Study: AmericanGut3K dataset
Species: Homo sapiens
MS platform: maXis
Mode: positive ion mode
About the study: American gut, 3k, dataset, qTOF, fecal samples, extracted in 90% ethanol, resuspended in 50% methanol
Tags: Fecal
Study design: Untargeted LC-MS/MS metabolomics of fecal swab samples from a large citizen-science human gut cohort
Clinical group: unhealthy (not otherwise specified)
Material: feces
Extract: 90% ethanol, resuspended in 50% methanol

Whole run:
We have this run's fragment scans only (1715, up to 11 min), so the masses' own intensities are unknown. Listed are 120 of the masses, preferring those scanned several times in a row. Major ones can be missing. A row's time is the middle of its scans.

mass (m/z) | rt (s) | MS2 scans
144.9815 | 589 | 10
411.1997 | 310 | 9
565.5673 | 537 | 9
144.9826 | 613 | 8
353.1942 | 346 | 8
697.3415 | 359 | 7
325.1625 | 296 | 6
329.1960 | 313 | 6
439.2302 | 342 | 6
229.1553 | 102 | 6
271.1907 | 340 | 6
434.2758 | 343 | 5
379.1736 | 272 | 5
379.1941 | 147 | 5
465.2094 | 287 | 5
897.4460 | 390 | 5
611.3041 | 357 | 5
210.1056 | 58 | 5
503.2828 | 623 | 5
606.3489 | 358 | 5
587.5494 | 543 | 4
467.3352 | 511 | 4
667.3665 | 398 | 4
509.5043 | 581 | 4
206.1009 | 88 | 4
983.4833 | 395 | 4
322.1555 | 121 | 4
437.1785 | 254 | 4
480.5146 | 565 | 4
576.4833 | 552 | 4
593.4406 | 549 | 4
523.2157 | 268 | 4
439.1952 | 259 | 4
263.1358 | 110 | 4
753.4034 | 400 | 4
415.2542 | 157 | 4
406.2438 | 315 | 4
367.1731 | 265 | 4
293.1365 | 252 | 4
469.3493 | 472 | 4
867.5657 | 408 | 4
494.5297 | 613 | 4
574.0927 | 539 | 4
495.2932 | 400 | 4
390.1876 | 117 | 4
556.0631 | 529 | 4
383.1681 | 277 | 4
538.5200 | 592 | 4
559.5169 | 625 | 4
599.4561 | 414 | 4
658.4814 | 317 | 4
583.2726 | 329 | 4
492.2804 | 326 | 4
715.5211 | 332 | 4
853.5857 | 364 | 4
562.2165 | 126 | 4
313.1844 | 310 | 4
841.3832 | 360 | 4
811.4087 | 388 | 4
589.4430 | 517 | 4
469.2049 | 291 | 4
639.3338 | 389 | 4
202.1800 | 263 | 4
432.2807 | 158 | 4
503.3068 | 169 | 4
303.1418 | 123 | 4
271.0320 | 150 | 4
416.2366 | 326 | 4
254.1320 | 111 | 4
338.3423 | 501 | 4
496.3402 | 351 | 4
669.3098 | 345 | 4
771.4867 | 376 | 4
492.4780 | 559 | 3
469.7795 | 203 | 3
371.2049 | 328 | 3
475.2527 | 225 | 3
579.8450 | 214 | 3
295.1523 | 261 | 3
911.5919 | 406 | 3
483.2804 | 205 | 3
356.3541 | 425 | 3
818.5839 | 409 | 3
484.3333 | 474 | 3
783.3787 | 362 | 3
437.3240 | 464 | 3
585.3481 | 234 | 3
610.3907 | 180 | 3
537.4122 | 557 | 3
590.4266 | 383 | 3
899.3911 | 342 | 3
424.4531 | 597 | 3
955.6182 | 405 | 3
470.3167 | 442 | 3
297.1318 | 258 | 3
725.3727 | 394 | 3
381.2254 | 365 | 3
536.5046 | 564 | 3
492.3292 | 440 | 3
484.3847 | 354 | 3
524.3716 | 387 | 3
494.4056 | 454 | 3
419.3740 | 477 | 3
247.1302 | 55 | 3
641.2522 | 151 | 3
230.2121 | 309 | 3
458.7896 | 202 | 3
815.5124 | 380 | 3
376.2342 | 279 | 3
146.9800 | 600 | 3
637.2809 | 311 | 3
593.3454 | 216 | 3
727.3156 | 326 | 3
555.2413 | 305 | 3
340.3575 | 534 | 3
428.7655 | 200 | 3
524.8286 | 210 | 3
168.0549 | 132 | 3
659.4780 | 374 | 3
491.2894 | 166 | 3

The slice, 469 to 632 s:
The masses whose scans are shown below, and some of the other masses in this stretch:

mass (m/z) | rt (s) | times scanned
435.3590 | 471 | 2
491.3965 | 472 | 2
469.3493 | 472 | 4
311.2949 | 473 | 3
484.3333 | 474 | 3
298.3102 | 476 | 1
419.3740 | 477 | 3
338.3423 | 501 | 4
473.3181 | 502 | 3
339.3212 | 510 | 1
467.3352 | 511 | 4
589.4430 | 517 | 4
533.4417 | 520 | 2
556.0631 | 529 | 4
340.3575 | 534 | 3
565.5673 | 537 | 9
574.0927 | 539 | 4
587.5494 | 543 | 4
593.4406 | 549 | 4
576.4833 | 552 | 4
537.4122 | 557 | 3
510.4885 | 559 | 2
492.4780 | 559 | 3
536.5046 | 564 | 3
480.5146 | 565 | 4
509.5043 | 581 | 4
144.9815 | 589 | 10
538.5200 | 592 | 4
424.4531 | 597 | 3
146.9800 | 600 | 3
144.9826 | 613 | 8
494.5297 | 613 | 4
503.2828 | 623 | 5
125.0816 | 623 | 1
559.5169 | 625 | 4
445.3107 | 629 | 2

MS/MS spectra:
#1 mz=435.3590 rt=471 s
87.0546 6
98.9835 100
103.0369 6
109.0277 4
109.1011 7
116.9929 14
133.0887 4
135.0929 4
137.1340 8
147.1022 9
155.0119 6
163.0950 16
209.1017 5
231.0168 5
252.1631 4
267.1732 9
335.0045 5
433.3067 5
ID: Ion C24H52O4P+, likely [M+H]+ of C24H51O4P; structure open.
Annotated peaks:
  m/z 98.9835 H4O4P+
  m/z 109.1011 C8H13+
Ranked candidates for C24H51O4P [M+H]+:
  Tris(2-ethylhexyl)phosphate, CCCCC(CC)COP(=O)(OCC(CC)CCCC)OCC(CC)CCCC (25%)
  didodecyl hydrogen phosphate, CCCCCCCCCCCCOP(=O)(O)OCCCCCCCCCCCC (5%)
  trioctyl phosphate, CCCCCCCCOP(=O)(OCCCCCCCC)OCCCCCCCC (5%)
  not listed (65%)

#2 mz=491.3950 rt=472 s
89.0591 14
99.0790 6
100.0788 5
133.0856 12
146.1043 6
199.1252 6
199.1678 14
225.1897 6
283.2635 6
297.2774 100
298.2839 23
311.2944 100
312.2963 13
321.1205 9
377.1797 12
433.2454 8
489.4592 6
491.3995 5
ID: Ion C27H55O7+, likely [M+H]+ of C27H54O7; structure open.
Annotated peaks:
  m/z 199.1678 C12H23O2+
  m/z 283.2635 C18H35O2+
  m/z 297.2774 C19H37O2+ (loss of C8H18O5)
  m/z 311.2944 C20H39O2+ (loss of C7H16O5)
Ranked candidates for C27H54O7 [M+H]+:
  CCCCCCCCCCCCCCCCC(=O)OCCOCCOCCOCCOCCO (in silico) (17%)
  not listed (83%)

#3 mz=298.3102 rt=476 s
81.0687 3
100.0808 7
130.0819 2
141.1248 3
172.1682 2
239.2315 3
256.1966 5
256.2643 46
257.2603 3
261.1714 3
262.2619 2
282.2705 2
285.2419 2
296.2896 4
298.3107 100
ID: Ion C19H40NO+, likely [M+H]+ of C19H39NO; structure open.
Annotated peaks:
  m/z 81.0687 C6H9+
  m/z 172.1682 C10H22NO+ (loss of C9H18)
  m/z 256.2643 C16H34NO+ (loss of C3H6)
  m/z 298.3107 C19H40NO+ precursor
Ranked candidates for C19H39NO [M+H]+:
  Hexadecanoic acid propylamide, CCCCCCCCCCCCCCCC(=O)NCCC (11%)
  Palmitoylisopropylamide, CCCCCCCCCCCCCCCC(=O)NC(C)C (8%)
  not listed (81%)

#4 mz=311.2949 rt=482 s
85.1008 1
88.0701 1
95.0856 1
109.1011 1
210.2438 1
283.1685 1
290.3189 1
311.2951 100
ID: Ion C20H39O2+, likely [M+H]+ of C20H38O2; structure open.
Annotated peaks:
  m/z 85.1008 C6H13+
  m/z 95.0856 C7H11+
  m/z 109.1011 C8H13+
  m/z 311.2951 C20H39O2+ precursor
Ranked candidates:
  oleyl acetate, CCCCCCCCC=CCCCCCCCCOC(C)=O as [M+H]+ (43%)
  Glycol stearate, CCCCCCCCCCCCCCCCCC(=O)OCCO as [M+H-H2O]+ (9%)
  4,6-Icosanedione, CCCCCCCCCCCCCCC(=O)CC(=O)CCC as [M+H]+ (4%)
  not listed (44%)

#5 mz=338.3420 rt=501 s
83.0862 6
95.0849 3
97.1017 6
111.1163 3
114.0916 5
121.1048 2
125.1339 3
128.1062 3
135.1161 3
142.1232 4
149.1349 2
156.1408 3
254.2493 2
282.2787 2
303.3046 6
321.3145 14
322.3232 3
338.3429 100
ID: Ion C22H44NO+, likely [M+H]+ of C22H43NO; structure open.
Annotated peaks:
  m/z 83.0862 C6H11+
  m/z 95.0849 C7H11+
  m/z 97.1017 C7H13+
  m/z 111.1163 C8H15+
  m/z 114.0916 C6H12NO+
  m/z 128.1062 C7H14NO+
  m/z 135.1161 C10H15+
  m/z 142.1232 C8H16NO+ (loss of C14H28)
  m/z 282.2787 C18H36NO+ (loss of C4H8)
  m/z 303.3046 C22H39+ (loss of H2O + NH3)
  m/z 321.3145 C22H41O+ (loss of NH3)
  m/z 338.3429 C22H44NO+ precursor

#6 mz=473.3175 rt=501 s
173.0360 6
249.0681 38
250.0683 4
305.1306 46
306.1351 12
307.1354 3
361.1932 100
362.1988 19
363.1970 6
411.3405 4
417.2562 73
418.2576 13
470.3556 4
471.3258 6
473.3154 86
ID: Ion C29H46O3P+, likely [M+H]+ of C29H45O3P; structure open. Likely class: Benzene and substituted derivatives.
Annotated peaks:
  m/z 173.0360 C7H10O3P+
  m/z 305.1306 C17H22O3P+ (loss of C12H24)
  m/z 361.1932 C21H30O3P+ (loss of C8H16)
  m/z 417.2562 C25H38O3P+ (loss of C4H8)
  m/z 473.3154 C29H46O3P+ precursor
Ranked candidates for C29H45O3P [M+H]+:
  CC(C)(C)c1ccc(OP(C)(=O)Oc2ccc(C(C)(C)C)cc2C(C)(C)C)c(C(C)(C)C)c1 (25%)
  bis(2,4-ditert-butylphenyl) methyl phosphite, COP(Oc1ccc(C(C)(C)C)cc1C(C)(C)C)Oc1ccc(C(C)(C)C)cc1C(C)(C)C (14%)
  Cc1cc(C(C)(C)C)c(OP(O)Oc2ccc(C(C)(C)C)cc2C(C)(C)C)c(C(C)(C)C)c1 (11%)
  not listed (50%)

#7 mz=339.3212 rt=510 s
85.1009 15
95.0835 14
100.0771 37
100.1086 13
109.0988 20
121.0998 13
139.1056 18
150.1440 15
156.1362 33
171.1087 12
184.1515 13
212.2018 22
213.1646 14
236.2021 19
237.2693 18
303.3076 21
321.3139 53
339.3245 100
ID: By mass alone: 85.1009 C6H13+. Formula: undetermined. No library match.

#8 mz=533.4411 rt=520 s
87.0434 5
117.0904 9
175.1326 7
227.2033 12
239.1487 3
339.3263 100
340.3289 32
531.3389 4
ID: Ion C30H61O7+, likely [M+H]+ of C30H60O7; structure open.
Annotated peaks:
  m/z 87.0434 C4H7O2+
  m/z 117.0904 C6H13O2+
  m/z 175.1326 C9H19O3+
  m/z 339.3263 C22H43O2+ (loss of C8H18O5)
Ranked candidates for C30H60O7 [M+H]+:
  CCCCCCCCCCCCCCCCCCCC(=O)OCCOCCOCCOCCOCCO (in silico) (15%)
  not listed (85%)

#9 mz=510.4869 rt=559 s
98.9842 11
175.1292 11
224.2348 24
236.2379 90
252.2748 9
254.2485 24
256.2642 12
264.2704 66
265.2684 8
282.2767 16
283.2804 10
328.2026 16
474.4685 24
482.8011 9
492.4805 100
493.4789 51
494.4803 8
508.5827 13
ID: Level 3: Cer 32:1;O2 | C32H63NO3 | [M+H]+.
Annotated peaks:
  m/z 236.2379 C16H30N+
  m/z 254.2485 C16H32NO+
  m/z 256.2642 C16H34NO+
  m/z 282.2767 C18H36NO+
  m/z 474.4685 C32H60NO+ (loss of 2 H2O)

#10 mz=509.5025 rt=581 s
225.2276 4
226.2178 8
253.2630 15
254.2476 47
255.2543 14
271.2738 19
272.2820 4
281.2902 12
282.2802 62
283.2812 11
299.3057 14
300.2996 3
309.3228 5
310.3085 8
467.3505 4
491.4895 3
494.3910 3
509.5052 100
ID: Ion C32H65N2O2+, likely [M+H]+ of C32H64N2O2; structure open.
Annotated peaks:
  m/z 253.2630 C16H33N2+
  m/z 254.2476 C16H32NO+
  m/z 271.2738 C16H35N2O+
  m/z 282.2802 C18H36NO+
  m/z 299.3057 C18H39N2O+
  m/z 310.3085 C20H40NO+ (loss of C12H25NO)
  m/z 491.4895 C32H63N2O+ (loss of H2O)
  m/z 509.5052 C32H65N2O2+ precursor
Ranked candidates for C32H64N2O2 [M+H]+:
  N-[2-(tetradecanoylamino)ethyl]hexadecanamide, CCCCCCCCCCCCCCCC(=O)NCCNC(=O)CCCCCCCCCCCCC (50%)
  not listed (50%)

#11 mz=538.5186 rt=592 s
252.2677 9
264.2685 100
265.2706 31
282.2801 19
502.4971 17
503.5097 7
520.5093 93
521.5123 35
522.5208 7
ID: Level 3: Cer 18:1;O2/16:0 | C34H67NO3 | [M+H]+. Double-bond positions are not determined.
Annotated peaks:
  m/z 252.2677 C17H34N+
  m/z 264.2685 C18H34N+
  m/z 282.2801 C18H36NO+
  m/z 502.4971 C34H64NO+ (loss of 2 H2O)
  m/z 520.5093 C34H66NO2+ (loss of H2O)

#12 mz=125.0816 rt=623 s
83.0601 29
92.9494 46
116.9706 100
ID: Tentative composition C5H9N4+. May be an in-source fragment.

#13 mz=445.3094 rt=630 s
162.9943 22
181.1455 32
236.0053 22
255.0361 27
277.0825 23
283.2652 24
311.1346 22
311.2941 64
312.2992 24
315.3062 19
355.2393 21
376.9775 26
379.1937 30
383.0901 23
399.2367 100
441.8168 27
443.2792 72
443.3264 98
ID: Tentative composition C31H41O2+.

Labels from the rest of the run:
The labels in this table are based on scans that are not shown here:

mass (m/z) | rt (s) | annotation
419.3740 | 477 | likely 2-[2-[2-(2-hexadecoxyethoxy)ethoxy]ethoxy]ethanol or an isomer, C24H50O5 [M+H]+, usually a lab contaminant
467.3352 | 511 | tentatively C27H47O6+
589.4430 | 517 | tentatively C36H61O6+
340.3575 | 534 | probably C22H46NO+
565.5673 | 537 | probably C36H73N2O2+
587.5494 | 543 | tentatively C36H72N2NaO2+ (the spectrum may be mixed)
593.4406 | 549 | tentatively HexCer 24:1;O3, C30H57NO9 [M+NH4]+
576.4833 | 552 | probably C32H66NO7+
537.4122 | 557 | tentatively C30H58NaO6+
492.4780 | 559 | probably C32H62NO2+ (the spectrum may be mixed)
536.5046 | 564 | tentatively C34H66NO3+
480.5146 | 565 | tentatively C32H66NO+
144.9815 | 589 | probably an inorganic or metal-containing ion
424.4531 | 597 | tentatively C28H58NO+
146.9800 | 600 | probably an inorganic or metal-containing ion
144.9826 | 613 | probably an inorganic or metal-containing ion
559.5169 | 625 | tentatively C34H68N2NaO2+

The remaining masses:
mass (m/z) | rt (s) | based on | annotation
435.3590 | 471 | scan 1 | probably C24H51O4P [M+H]+
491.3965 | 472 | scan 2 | probably C27H54O7 [M+H]+
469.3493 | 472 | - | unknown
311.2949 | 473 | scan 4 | probably C20H38O2 [M+H]+
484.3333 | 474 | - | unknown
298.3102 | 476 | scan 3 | probably C19H39NO [M+H]+
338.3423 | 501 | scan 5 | probably C22H43NO [M+H]+
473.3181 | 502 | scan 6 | probably C29H45O3P [M+H]+
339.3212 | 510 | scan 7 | unknown
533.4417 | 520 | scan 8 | probably C30H60O7 [M+H]+
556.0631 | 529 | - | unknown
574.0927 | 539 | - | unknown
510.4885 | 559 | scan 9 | Cer 32:1;O2, C32H63NO3 [M+H]+
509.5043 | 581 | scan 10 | probably C32H64N2O2 [M+H]+
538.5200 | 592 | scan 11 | Cer 18:1;O2/16:0, C34H67NO3 [M+H]+
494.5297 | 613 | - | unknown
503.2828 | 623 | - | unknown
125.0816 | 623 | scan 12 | tentatively C5H9N4+
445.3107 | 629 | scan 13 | tentatively C31H41O2+